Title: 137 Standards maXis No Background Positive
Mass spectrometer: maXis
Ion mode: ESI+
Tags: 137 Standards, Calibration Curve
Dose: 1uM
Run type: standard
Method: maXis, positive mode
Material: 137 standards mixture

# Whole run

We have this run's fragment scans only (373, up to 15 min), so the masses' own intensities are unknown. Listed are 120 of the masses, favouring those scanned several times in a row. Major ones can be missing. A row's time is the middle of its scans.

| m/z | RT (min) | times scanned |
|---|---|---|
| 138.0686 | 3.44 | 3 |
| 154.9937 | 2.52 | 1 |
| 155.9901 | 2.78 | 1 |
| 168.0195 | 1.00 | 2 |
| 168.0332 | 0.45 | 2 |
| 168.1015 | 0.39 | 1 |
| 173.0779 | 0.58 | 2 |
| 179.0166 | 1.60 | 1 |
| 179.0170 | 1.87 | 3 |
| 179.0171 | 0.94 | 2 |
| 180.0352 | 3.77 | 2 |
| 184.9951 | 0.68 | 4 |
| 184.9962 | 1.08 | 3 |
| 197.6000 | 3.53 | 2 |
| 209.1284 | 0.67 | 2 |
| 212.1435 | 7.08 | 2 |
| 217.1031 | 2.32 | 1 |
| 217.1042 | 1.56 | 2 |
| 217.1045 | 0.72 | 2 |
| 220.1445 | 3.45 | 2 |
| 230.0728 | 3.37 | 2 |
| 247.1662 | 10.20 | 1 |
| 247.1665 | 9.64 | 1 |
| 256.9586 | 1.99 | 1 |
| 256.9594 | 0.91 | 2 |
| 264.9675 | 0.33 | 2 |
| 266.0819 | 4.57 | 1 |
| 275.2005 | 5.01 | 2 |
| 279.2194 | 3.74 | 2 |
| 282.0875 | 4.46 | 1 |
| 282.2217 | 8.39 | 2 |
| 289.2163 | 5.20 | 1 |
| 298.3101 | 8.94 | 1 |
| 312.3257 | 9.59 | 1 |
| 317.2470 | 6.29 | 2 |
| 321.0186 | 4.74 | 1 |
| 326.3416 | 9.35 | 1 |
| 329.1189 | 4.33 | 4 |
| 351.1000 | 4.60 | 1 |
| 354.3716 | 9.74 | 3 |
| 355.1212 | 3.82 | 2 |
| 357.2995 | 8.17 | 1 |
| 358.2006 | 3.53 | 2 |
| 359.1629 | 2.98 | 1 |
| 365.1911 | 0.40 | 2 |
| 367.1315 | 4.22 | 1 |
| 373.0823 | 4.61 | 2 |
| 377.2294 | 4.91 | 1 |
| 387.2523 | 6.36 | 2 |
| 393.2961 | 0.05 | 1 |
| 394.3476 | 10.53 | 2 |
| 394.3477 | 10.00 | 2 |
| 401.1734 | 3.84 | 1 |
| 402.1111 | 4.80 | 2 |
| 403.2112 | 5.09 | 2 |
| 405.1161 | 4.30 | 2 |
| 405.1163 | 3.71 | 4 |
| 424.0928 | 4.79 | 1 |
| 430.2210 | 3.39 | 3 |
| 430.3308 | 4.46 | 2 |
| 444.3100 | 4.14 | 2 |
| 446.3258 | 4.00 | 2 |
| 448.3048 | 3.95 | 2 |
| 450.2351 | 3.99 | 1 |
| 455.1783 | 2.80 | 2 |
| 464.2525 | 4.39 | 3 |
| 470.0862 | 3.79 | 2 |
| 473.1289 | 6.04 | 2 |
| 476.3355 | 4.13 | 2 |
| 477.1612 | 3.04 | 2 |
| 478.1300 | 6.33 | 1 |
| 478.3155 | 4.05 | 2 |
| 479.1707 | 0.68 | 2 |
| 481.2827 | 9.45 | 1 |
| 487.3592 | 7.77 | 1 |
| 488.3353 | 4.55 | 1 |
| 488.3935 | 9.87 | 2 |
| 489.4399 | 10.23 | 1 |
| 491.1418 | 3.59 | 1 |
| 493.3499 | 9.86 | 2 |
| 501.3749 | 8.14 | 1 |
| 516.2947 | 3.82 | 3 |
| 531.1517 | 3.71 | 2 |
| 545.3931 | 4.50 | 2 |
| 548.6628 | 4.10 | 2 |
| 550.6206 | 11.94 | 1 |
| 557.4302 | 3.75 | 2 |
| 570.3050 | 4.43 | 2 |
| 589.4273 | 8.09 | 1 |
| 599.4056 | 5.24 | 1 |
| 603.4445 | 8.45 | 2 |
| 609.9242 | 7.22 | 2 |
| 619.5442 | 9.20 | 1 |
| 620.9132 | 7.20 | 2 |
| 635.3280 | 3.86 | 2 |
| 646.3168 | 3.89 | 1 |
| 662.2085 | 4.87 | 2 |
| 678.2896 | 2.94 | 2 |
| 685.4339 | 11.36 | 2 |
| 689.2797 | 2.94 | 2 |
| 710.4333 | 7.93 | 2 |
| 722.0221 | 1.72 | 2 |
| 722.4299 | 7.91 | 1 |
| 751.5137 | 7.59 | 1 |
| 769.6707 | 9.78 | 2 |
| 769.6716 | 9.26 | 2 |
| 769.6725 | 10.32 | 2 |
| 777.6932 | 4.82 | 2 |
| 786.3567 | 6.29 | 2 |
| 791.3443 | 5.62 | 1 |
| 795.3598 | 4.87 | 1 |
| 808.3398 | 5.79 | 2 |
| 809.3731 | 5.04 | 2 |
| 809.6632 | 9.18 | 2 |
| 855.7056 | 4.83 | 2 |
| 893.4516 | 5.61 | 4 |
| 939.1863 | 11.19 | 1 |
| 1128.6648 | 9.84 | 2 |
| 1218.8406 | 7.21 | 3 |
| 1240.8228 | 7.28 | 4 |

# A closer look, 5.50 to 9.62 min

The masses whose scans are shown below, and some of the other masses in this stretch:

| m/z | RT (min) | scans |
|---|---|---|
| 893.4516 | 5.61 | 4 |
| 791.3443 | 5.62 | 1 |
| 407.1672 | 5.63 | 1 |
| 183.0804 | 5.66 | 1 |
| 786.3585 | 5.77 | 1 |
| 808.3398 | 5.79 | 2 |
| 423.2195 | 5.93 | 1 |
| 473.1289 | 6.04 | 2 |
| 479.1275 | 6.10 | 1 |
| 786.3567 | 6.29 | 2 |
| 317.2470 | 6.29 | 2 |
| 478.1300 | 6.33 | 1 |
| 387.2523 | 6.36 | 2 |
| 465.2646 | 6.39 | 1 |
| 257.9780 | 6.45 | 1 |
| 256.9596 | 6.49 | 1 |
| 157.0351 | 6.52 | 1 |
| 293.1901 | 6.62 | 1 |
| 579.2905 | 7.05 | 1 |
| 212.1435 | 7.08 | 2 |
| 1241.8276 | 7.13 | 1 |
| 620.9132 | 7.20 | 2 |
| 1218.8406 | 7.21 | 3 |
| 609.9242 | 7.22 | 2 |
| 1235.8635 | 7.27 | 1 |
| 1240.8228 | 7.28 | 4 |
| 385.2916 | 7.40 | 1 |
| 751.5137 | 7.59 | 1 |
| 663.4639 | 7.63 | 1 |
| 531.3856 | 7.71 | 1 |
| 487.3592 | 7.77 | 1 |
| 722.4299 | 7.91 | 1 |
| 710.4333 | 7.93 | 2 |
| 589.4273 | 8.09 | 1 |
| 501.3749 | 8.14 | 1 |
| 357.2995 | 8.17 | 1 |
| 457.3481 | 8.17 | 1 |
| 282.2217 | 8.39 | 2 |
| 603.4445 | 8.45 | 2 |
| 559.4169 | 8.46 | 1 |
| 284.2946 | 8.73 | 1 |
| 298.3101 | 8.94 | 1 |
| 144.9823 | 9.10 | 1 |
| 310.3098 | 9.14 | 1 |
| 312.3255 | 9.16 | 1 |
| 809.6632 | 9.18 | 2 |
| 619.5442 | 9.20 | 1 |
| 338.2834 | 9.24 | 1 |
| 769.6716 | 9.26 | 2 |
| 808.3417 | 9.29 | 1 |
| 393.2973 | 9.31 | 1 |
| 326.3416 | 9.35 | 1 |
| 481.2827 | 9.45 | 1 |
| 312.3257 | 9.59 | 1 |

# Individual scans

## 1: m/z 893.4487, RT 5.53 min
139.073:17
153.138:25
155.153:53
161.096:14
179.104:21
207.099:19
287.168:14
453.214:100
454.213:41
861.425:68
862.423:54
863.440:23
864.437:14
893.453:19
Tentatively COC1C=COC2(C)Oc3c(C)c(O)c4c(O)c(c(C=NN5CCN(C6CCCC6)CC5)c(O)c4c3C2=O)NC(=O)C(CO)=CC=CC(C)C(O)C(C)C(O)C(C)C(OC(C)=O)C1C or a related isomer (C47H64N4O13, [M+H]+). Likely class: Naphthofurans.
Possible structures for C47H64N4O13 [M+H]+ (probability): COC1C=COC2(C)Oc3c(C)c(O)c4c(O)c(c(C=NN5CCN(C6CCCC6)CC5)c(O)c4c3C2=O)NC(=O)C(CO)=CC=CC(C)C(O)C(C)C(O)C(C)C(OC(C)=O)C1C 0.05; COC1C=COC2(C)Oc3c(C)c(O)c4c(O)c(c(C=NN5CCN(C6CCCC6)CC5)c(O)c4c3C2=O)NC(=O)C(C)=CC=CC(CO)C(O)C(C)C(O)C(C)C(OC(C)=O)C1C 0.05; COC1C=COC2(C)Oc3c(C)c(O)c4c(O)c(c(C=NN5CCN(C6CCCC6)CC5)c(O)c4c3C2=O)NC(=O)C(C)=CC2OC2C(C)C(O)C(C)C(O)C(C)C(OC(C)=O)C1C 0.03; something else 0.87
Peak formulas, by exact mass: m/z 893.453 C47H65N4O13+ (precursor); m/z 863.440 C46H63N4O12+ (CH2O lost); m/z 861.425 C46H61N4O12+ (CH4O lost); m/z 287.168 C21H21N+•; m/z 207.099 C10H13N3O2+•; m/z 179.104 C9H13N3O+•; m/z 161.096 C11H13O+; m/z 155.153 C9H19N2+; m/z 153.138 C9H17N2+; m/z 139.073 C6H9N3O+•

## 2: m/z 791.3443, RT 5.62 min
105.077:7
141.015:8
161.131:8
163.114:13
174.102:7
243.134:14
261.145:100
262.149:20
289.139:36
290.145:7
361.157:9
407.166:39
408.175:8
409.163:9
Tentatively Artesunate, CC1CCC2C(C)C(OC(=O)CCC(=O)O)OC3OC4(C)CCC1C32OO4 or a related isomer (C19H28O8, [2M+Na]+). Another ion of the same compound would help confirm this.
Peak formulas, by exact mass: m/z 289.139 C15H22NaO4+; m/z 261.145 C14H22NaO3+; m/z 141.015 C4H6NaO4+

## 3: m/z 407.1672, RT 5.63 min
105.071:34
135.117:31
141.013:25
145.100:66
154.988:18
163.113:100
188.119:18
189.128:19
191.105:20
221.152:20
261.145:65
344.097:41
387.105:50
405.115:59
Comes out with scan 2, and together they fit one molecule, C19H28O8, as [2M+Na]+ there and [M+Na]+ here. The ion is then C19H28NaO8+.

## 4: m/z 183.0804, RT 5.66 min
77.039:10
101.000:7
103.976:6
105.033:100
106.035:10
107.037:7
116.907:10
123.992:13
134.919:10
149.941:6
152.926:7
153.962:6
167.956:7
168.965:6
[M+H]+ of C13H10O; best candidate, uncertain: Benzophenone, O=C(c1ccccc1)c1ccccc1. Likely class: Benzene and substituted derivatives.
Possible structures for C13H10O [M+H]+ (probability): Benzophenone, O=C(c1ccccc1)c1ccccc1 0.58; something else 0.42
Peak formulas, by exact mass: m/z 105.033 C7H5O+ (C6H6 lost); m/z 77.039 C6H5+

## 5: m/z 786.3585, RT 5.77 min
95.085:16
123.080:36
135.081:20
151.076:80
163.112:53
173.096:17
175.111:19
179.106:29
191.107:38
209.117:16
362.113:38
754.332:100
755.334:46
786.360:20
[M+H]+ of C43H51N3O11. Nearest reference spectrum Rifaximin, COC1C=COC2(C)Oc3c(C)c(O)c4c(O)c(c5c(nc6cc(C)ccn65)c4c3C2=O)NC(=O)C(C)=CC=CC(C)C(O)C(C)C(O)C(C)C(OC(C)=O)C1C; the fit is partial, so an isomer is as likely. (Macrolactams).
Peak formulas, by exact mass: m/z 786.360 C43H52N3O11+ (precursor); m/z 754.332 C42H48N3O10+ (CH4O lost); m/z 362.113 C20H16N3O4+; m/z 209.117 C12H17O3+; m/z 191.107 C12H15O2+; m/z 179.106 C11H15O2+; m/z 175.111 C12H15O+; m/z 173.096 C12H13O+; m/z 163.112 C11H15O+; m/z 151.076 C9H11O2+; m/z 135.081 C9H11O+; m/z 123.080 C8H11O+; m/z 95.085 C7H11+

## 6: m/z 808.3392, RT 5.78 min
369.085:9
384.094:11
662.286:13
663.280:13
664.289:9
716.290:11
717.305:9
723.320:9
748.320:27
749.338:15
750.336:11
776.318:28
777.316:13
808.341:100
Appears at about the same time as scan 5, and together they fit one molecule, C43H51N3O11, as [M+H]+ there and [M+Na]+ here. [M+Na]+ of C43H51N3O11; best candidate, uncertain: Rifaximin, COC1C=COC2(C)Oc3c(C)c(O)c4c(O)c(c5c(nc6cc(C)ccn65)c4c3C2=O)NC(=O)C(C)=CC=CC(C)C(O)C(C)C(O)C(C)C(OC(C)=O)C1C.
Possible structures for C43H51N3O11 [M+Na]+ (probability): Rifaximin, COC1C=COC2(C)Oc3c(C)c(O)c4c(O)c(c5c(nc6cc(C)ccn65)c4c3C2=O)NC(=O)C(C)=CC=CC(C)C(O)C(C)C(O)C(C)C(OC(C)=O)C1C 0.67; COC1C=COC2(C)Oc3c(C)c(O)c4c(c3C2=O)C(N)=C(Nc2ccccc2)C(=NC(=O)C(C)=CC=CC(C)C(O)C(C)C(O)C(C)C(OC(C)=O)C1C)C4=O 0.11; COC1C=COC2(C)Oc3c(C)c(O)c4c(O)c(c5c(nc6c(C)cccn65)c4c3C2=O)NC(=O)C(C)=CC=CC(C)C(O)C(C)C(O)C(C)C(OC(C)=O)C1C 0.06; COC1C=COC2(C)Oc3c(C)c(O)c4c(O)c(c5c(nc6cc(C)ccn65)c4c3C2=O)NC(=O)C(C)=CC=CC(C)C(O)C(C)C(O)CC(C)(OC(C)=O)C1C 0.06; COC1C=COC2(C)Oc3c(C)c(O)c4c(O)c(c5c(nc6ccc(C)cn65)c4c3C2=O)NC(=O)C(C)=CC=CC(C)C(O)C(C)C(O)C(C)C(OC(C)=O)C1C 0.05; something else 0.05
Peak formulas, by exact mass: m/z 808.341 C43H51N3NaO11+ (precursor); m/z 776.318 C42H47N3NaO10+ (CH4O lost); m/z 749.338 C42H50N2NaO9+ (CHNO2 lost); m/z 748.320 C41H47N3NaO9+ (C2H4O2 lost)

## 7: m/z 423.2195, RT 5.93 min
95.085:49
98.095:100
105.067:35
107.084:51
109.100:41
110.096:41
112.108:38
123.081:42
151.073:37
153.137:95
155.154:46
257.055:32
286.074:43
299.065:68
Low-mass fragments fit 155.154 C9H19N2+, 123.081 C8H11O+, 110.096 C7H12N+, 109.100 C8H13+, 98.095 C6H12N+.

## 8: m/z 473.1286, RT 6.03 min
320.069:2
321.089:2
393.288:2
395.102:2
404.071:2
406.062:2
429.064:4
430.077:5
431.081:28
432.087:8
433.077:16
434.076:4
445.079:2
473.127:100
[M+H]+ of C27H22Cl2N4; best candidate, uncertain: Clofazimine, CC(C)N=c1cc2n(-c3ccc(Cl)cc3)c3ccccc3nc-2cc1Nc1ccc(Cl)cc1. Likely class: Diazanaphthalenes.
Possible structures for C27H22Cl2N4 [M+H]+ (probability): Clofazimine, CC(C)N=c1cc2n(-c3ccc(Cl)cc3)c3ccccc3nc-2cc1Nc1ccc(Cl)cc1 0.56; N,5-bis(4-chlorophenyl)-3-propyliminophenazin-2-amine, CCCN=c1cc2n(-c3ccc(Cl)cc3)c3ccccc3nc-2cc1Nc1ccc(Cl)cc1 0.33; something else 0.11
Peak formulas, by exact mass: m/z 473.127 C27H23Cl2N4+ (precursor); m/z 431.081 C24H17Cl2N4+ (C3H6 lost); m/z 430.077 C24H16Cl2N4+•; m/z 429.064 C24H15Cl2N4+ (C3H8 lost); m/z 404.071 C23H16Cl2N3+ (C4H7N lost); m/z 321.089 C18H14ClN4+; m/z 320.069 C16H16Cl2N3+

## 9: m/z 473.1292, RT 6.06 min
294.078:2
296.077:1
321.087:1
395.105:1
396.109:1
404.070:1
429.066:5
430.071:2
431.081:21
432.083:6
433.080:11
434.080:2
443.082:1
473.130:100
[M+H]+ of Clofazimine (C27H22Cl2N4); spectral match. CC(C)N=c1cc2n(-c3ccc(Cl)cc3)c3ccccc3nc-2cc1Nc1ccc(Cl)cc1. Class: Organoheterocyclic compounds / Diazanaphthalenes.
Peak formulas, by exact mass: m/z 473.130 C27H23Cl2N4+ (precursor); m/z 443.082 C25H17Cl2N4+ (C2H6 lost); m/z 431.081 C24H17Cl2N4+ (C3H6 lost); m/z 429.066 C24H15Cl2N4+ (C3H8 lost); m/z 404.070 C23H16Cl2N3+ (C4H7N lost); m/z 294.078 C17H13ClN3+

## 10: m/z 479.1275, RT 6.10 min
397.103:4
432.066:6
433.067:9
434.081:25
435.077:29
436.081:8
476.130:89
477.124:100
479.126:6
Reads as metal adduct ion.

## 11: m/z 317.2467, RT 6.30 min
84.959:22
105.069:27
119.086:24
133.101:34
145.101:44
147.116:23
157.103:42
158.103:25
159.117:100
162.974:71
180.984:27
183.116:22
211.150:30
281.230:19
Composition C21H33O2+; not identified further. A better scan would help confirm this.

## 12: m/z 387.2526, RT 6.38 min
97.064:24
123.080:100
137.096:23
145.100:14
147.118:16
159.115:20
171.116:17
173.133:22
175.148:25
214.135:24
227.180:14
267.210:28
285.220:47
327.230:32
Medroxyprogesterone acetate, C24H34O4, [M+H]+, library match (level 2). SMILES CC(=O)OC1(C(C)=O)CCC2C3CC(C)C4=CC(=O)CCC4(C)C3CCC21C Ambiguous: CC(=O)OC1(C(C)=O)CCC2C3CC(C)=C4CC(=O)CCC4(C)C3CCC21C fits too. (Lipids and lipid-like molecules > Steroids and steroid derivatives).
Peak formulas, by exact mass: m/z 327.230 C22H31O2+ (C2H4O2 lost); m/z 285.220 C20H29O+; m/z 267.210 C20H27+; m/z 227.180 C17H23+; m/z 214.135 C15H18O+•; m/z 175.148 C13H19+; m/z 173.133 C13H17+; m/z 171.116 C13H15+; m/z 147.118 C11H15+; m/z 145.100 C11H13+; m/z 137.096 C9H13O+; m/z 123.080 C8H11O+; m/z 97.064 C6H9O+

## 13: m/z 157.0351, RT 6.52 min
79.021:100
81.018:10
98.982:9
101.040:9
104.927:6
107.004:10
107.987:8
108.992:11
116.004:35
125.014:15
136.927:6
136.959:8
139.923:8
Composition C4H13O2S2+; not identified further. A better scan would help confirm this.
Peak formulas, by exact mass: m/z 79.021 C2H7OS+ (C2H6OS lost)

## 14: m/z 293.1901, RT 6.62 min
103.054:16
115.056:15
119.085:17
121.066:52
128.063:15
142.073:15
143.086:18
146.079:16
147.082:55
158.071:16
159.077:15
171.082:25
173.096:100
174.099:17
Composition C21H25O+; not identified further. A better scan would help confirm this.

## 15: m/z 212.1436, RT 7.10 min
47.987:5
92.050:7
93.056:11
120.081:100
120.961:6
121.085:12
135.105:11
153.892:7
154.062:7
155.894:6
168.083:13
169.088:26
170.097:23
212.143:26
Ion C15H18N+, likely [M+H]+ of C15H17N; structure open.
Possible structures for C15H17N [M+H]+ (probability): N-phenyl-4-propan-2-ylaniline, CC(C)c1ccc(Nc2ccccc2)cc1 0.34; N-phenyl-3-propan-2-ylaniline, CC(C)c1cccc(Nc2ccccc2)c1 0.05; something else 0.61
Peak formulas, by exact mass: m/z 212.143 C15H18N+ (precursor); m/z 170.097 C12H12N+ (C3H6 lost); m/z 169.088 C12H11N+•; m/z 135.105 C9H13N+•; m/z 120.081 C8H10N+ (C7H8 lost); m/z 93.056 C6H7N+•; m/z 92.050 C6H6N+

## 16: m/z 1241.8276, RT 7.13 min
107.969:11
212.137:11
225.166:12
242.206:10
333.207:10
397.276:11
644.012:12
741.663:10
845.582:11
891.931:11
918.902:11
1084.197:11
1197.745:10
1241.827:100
Tentative composition C62H111N11NaO13+. What was isolated is the M+1 isotope of that ion.

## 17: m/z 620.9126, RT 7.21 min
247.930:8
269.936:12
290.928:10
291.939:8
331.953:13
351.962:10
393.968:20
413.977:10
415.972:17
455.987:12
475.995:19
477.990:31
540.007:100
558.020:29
Reads as inorganic or metal-containing ion.

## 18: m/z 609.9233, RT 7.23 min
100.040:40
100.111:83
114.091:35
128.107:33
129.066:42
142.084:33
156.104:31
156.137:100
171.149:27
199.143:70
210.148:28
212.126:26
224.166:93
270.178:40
Low-mass fragments fit 128.107 C7H14NO+.

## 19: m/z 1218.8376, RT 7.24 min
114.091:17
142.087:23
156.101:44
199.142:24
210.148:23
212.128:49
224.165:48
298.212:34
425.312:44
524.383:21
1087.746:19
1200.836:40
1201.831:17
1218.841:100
Ion C62H112N11O13+, likely [M+H]+ of C62H111N11O13; structure open. Likely class: Peptidomimetics.
Peak formulas, by exact mass: m/z 1218.841 C62H112N11O13+ (precursor); m/z 1200.836 C62H110N11O12+ (H2O lost); m/z 298.212 C15H28N3O3+; m/z 224.165 C13H22NO2+; m/z 212.128 C11H18NO3+; m/z 210.148 C12H20NO2+; m/z 156.101 C8H14NO2+; m/z 142.087 C7H12NO2+; m/z 114.091 C6H12NO+

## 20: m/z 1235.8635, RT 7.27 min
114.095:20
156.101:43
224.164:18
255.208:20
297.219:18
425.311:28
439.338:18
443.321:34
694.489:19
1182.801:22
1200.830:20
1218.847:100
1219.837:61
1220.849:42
Elutes with scan 19, and together they fit one molecule, C62H111N11O13, as [M+H]+ there and [M+NH4]+ here. Likely Cyclosporin C, CC=CCC(C)C(O)C1C(=O)NC(C(C)O)C(=O)N(C)CC(=O)N(C)C(CC(C)C)C(=O)NC(C(C)C)C(=O)N(C)C(CC(C)C)C(=O)NC(C)C(=O)NC(C)C(=O)N(C)C(CC(C)C)C(=O)N(C)C(CC(C)C)C(=O)N(C)C(C(C)C)C(=O)N1C or a close isomer (C62H111N11O13, [M+NH4]+). Likely class: Peptidomimetics.
Possible structures for C62H111N11O13 [M+NH4]+ (probability): Cyclosporin C, CC=CCC(C)C(O)C1C(=O)NC(C(C)O)C(=O)N(C)CC(=O)N(C)C(CC(C)C)C(=O)NC(C(C)C)C(=O)N(C)C(CC(C)C)C(=O)NC(C)C(=O)NC(C)C(=O)N(C)C(CC(C)C)C(=O)N(C)C(CC(C)C)C(=O)N(C)C(C(C)C)C(=O)N1C 0.38; CCC1CC(C)C(C2C(=O)NC(CC)C(=O)N(C)CC(=O)N(C)C(CC(C)(C)O)C(=O)NC(C(C)C)C(=O)N(C)C(CC(C)C)C(=O)NC(C)C(=O)NC(C)C(=O)N(C)C(CC(C)C)C(=O)N(C)C(CC(C)C)C(=O)N(C)C(C(C)C)C(=O)N2C)O1 0.07; CC=CCC(C)C(O)C1C(=O)NC(CC)C(=O)N(C)CC(=O)N(C)C(CC(C)C)C(=O)NC(C(C)C)C(=O)N(C)C(CC(C)C)C(=O)NC(CO)C(=O)NC(C)C(=O)N(C)C(CC(C)C)C(=O)N(C)C(CC(C)C)C(=O)N(C)C(C(C)C)C(=O)N1C 0.04; CC=CCC(C)C(O)C1C(=O)NC(CC)C(=O)N(C)C(CO)C(=O)N(C)C(C(C)C)C(=O)NC(C(C)C)C(=O)N(C)C(CC(C)C)C(=O)NC(C)C(=O)NC(C)C(=O)N(C)C(CC(C)C)C(=O)N(C)C(CC(C)C)C(=O)N(C)C(C(C)C)C(=O)N1C 0.04; CCCCC(C)C(=O)C1C(=O)NC(CC)C(=O)N(C)CC(=O)N(C)C(CC(C)(C)O)C(=O)NC(C(C)C)C(=O)N(C)C(CC(C)C)C(=O)NC(C)C(=O)NC(C)C(=O)N(C)C(CC(C)C)C(=O)N(C)C(CC(C)C)C(=O)N(C)C(C(C)C)C(=O)N1C 0.04; something else 0.43
Peak formulas, by exact mass: m/z 1220.849 C61H112N12O13+•; m/z 1219.837 C61H111N12O13+ (CH4 lost); m/z 1218.847 C62H112N11O13+ (NH3 lost); m/z 1200.830 C62H110N11O12+ (H2O + NH3 lost); m/z 297.219 C16H29N2O3+; m/z 255.208 C14H27N2O2+; m/z 224.164 C13H22NO2+

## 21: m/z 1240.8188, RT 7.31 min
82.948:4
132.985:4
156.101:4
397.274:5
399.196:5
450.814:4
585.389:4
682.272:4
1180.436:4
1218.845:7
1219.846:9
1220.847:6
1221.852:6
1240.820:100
Elutes with scan 20, and the two masses fit one molecule, C62H111N11O13, as [M+NH4]+ there and [M+Na]+ here. The ion is then C62H111N11NaO13+.

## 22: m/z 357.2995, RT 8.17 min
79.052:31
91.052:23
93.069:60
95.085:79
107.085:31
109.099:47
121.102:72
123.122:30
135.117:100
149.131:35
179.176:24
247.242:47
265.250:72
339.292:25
Composition C21H41O4+; not identified further. A better scan would help confirm this.

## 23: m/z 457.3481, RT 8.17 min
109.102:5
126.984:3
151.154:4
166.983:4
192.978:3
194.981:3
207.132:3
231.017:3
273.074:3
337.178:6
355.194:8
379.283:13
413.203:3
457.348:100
Low-mass fragments fit 109.102 C8H13+.

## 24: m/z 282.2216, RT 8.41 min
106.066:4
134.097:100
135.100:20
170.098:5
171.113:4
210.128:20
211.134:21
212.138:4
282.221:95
Tentatively DBDPA, CC(C)(C)c1ccc(Nc2ccc(C(C)(C)C)cc2)cc1 or a related isomer (C20H27N, [M+H]+). A better scan would help confirm this.
Possible structures for C20H27N [M+H]+ (probability): DBDPA, CC(C)(C)c1ccc(Nc2ccc(C(C)(C)C)cc2)cc1 0.35; N-phenyl-4-(2,4,4-trimethylpentan-2-yl)aniline, CC(C)(C)CC(C)(C)c1ccc(Nc2ccccc2)cc1 0.16; something else 0.49
Peak formulas, by exact mass: m/z 282.221 C20H28N+ (precursor); m/z 211.134 C15H17N+•; m/z 210.128 C15H16N+ (C5H12 lost); m/z 134.097 C9H12N+

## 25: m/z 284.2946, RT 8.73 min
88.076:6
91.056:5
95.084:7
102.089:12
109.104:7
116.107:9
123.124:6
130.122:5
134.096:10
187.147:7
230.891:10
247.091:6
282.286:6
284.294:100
Tentative composition C18H38NO+.

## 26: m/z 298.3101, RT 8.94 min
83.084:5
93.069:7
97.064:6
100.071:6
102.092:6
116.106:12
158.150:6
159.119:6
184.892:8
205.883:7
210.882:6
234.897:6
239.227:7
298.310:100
Tentative composition C19H40NO+.

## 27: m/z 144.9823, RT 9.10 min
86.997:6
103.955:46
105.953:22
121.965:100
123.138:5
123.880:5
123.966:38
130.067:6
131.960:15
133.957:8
Reads as inorganic or metal-containing ion.

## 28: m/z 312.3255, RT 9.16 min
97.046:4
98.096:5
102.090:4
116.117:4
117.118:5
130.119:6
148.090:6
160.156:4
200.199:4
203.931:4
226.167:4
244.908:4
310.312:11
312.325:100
Tentative composition C20H42NO+.

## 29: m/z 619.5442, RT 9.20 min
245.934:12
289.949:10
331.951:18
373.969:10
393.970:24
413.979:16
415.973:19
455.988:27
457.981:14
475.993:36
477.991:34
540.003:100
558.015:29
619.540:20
Reads as inorganic or metal-containing ion.

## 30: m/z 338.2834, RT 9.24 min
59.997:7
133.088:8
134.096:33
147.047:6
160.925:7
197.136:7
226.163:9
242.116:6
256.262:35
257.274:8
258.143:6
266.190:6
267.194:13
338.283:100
Low-mass fragments fit 134.096 C9H12N+.

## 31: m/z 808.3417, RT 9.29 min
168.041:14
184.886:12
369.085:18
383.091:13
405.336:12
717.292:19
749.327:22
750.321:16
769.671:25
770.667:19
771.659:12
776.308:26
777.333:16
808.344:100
Tentative composition C43H51N3NaO11+.

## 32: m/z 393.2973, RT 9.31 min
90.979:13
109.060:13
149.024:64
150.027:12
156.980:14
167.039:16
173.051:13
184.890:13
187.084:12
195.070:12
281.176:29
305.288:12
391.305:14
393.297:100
Tentative composition C22H42NaO4+. The call may need more than this one scan. Some main peaks are unassigned, so the spectrum may be mixed.

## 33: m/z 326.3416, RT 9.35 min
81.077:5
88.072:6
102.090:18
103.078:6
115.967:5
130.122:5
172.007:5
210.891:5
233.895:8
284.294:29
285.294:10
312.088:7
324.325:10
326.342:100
Composition C21H44NO+; not identified further.

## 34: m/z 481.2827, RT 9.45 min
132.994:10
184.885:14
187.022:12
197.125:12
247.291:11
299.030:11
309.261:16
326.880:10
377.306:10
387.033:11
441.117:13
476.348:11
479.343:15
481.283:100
Tentative composition C28H43NaO3P+. Another ion of the same compound would help confirm this.

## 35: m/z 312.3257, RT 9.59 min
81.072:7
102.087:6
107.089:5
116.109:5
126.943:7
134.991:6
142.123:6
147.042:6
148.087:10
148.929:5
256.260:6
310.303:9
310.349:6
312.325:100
Tentative composition C20H42NO+.

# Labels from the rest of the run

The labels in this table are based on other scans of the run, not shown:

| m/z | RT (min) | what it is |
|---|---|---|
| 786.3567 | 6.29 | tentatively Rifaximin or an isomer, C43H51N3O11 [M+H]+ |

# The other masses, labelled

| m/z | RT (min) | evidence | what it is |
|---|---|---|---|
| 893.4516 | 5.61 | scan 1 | tentatively COC1C=COC2(C)Oc3c(C)c(O)c4c(O)c(c(C=NN5CCN(C6CCCC6)CC5)c(O)c4c3C2=O)NC(=O)C(CO)=CC=CC(C)C(O)C(C)C(O)C(C)C(OC(C)=O)C1C or an isomer, C47H64N4O13 [M+H]+ |
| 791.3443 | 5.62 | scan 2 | tentatively Artesunate or an isomer, C19H28O8 [2M+Na]+ |
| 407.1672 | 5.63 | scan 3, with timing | probably [M+Na]+ of the molecule that gives 791.3443 (tentatively Artesunate or an isomer) |
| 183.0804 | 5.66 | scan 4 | tentatively Benzophenone, C13H10O [M+H]+, usually a lab contaminant |
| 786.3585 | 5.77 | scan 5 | tentatively Rifaximin or an isomer, C43H51N3O11 [M+H]+ |
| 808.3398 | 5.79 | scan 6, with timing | probably [M+Na]+ of the molecule that gives 786.3585 (tentatively Rifaximin or an isomer) |
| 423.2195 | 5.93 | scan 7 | no label |
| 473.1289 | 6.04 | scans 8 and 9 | putatively Clofazimine, C27H22Cl2N4 [M+H]+ |
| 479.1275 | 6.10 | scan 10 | probably a metal adduct ion |
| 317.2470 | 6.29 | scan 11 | probably C21H33O2+ |
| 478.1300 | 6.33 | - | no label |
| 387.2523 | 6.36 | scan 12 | putatively Medroxyprogesterone acetate or an isomer, C24H34O4 [M+H]+ |
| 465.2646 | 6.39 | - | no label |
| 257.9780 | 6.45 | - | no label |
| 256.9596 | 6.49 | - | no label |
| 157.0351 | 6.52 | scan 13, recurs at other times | probably C4H13O2S2+ (perhaps background, or a peak's tail) |
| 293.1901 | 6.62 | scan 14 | probably C21H25O+ |
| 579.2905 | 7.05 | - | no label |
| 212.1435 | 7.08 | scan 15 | probably C15H17N [M+H]+ |
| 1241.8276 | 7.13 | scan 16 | perhaps an isotope peak of C62H111N11NaO13+ |
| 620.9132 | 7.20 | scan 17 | probably an inorganic or metal-containing ion |
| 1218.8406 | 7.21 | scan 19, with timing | probably [M+H]+ of the molecule that gives 1235.8635 (likely Cyclosporin C or an isomer) |
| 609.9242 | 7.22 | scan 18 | no label |
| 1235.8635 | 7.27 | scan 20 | likely Cyclosporin C or an isomer, C62H111N11O13 [M+NH4]+ |
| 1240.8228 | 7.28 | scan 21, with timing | probably [M+Na]+ of the molecule that gives 1235.8635 (likely Cyclosporin C or an isomer) |
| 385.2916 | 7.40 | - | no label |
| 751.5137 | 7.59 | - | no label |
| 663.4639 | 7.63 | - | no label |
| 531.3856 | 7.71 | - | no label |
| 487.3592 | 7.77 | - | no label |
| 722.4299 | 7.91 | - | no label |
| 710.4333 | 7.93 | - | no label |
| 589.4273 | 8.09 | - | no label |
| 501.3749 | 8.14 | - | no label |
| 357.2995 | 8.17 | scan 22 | probably C21H41O4+ |
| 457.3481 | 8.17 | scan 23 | no label |
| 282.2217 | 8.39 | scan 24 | tentatively DBDPA or an isomer, C20H27N [M+H]+, usually a lab contaminant |
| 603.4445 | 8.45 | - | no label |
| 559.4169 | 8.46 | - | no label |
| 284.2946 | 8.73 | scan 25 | tentatively C18H38NO+ |
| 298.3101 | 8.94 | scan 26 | tentatively C19H40NO+ |
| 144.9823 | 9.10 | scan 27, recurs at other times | probably an inorganic or metal-containing ion (perhaps background, or a peak's tail) |
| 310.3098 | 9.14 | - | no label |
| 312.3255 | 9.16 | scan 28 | tentatively C20H42NO+ |
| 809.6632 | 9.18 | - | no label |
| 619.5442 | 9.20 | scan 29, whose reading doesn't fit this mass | no label |
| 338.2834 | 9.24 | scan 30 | no label |
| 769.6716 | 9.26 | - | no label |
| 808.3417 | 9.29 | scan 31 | tentatively C43H51N3NaO11+ |
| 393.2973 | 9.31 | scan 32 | tentatively C22H42NaO4+ (the spectrum may be mixed) |
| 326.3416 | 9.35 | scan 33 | probably C21H44NO+ |
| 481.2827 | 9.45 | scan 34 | tentatively C28H43NaO3P+ |
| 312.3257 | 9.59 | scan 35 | tentatively C20H42NO+ |

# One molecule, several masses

- At 5.62 min, 2 masses probably come from one molecule, tentatively Artesunate or an isomer (C19H28O8): 791.3443 [2M+Na]+ and 407.1672 [M+Na]+.
- At 5.77 min, 2 masses probably come from one molecule, tentatively Rifaximin or an isomer (C43H51N3O11): 786.3585 [M+H]+ and 808.3398 [M+Na]+.
- At 7.27 min, 3 masses probably come from one molecule, likely Cyclosporin C or an isomer (C62H111N11O13): 1235.8635 [M+NH4]+, 1218.8406 [M+H]+ and 1240.8228 [M+Na]+.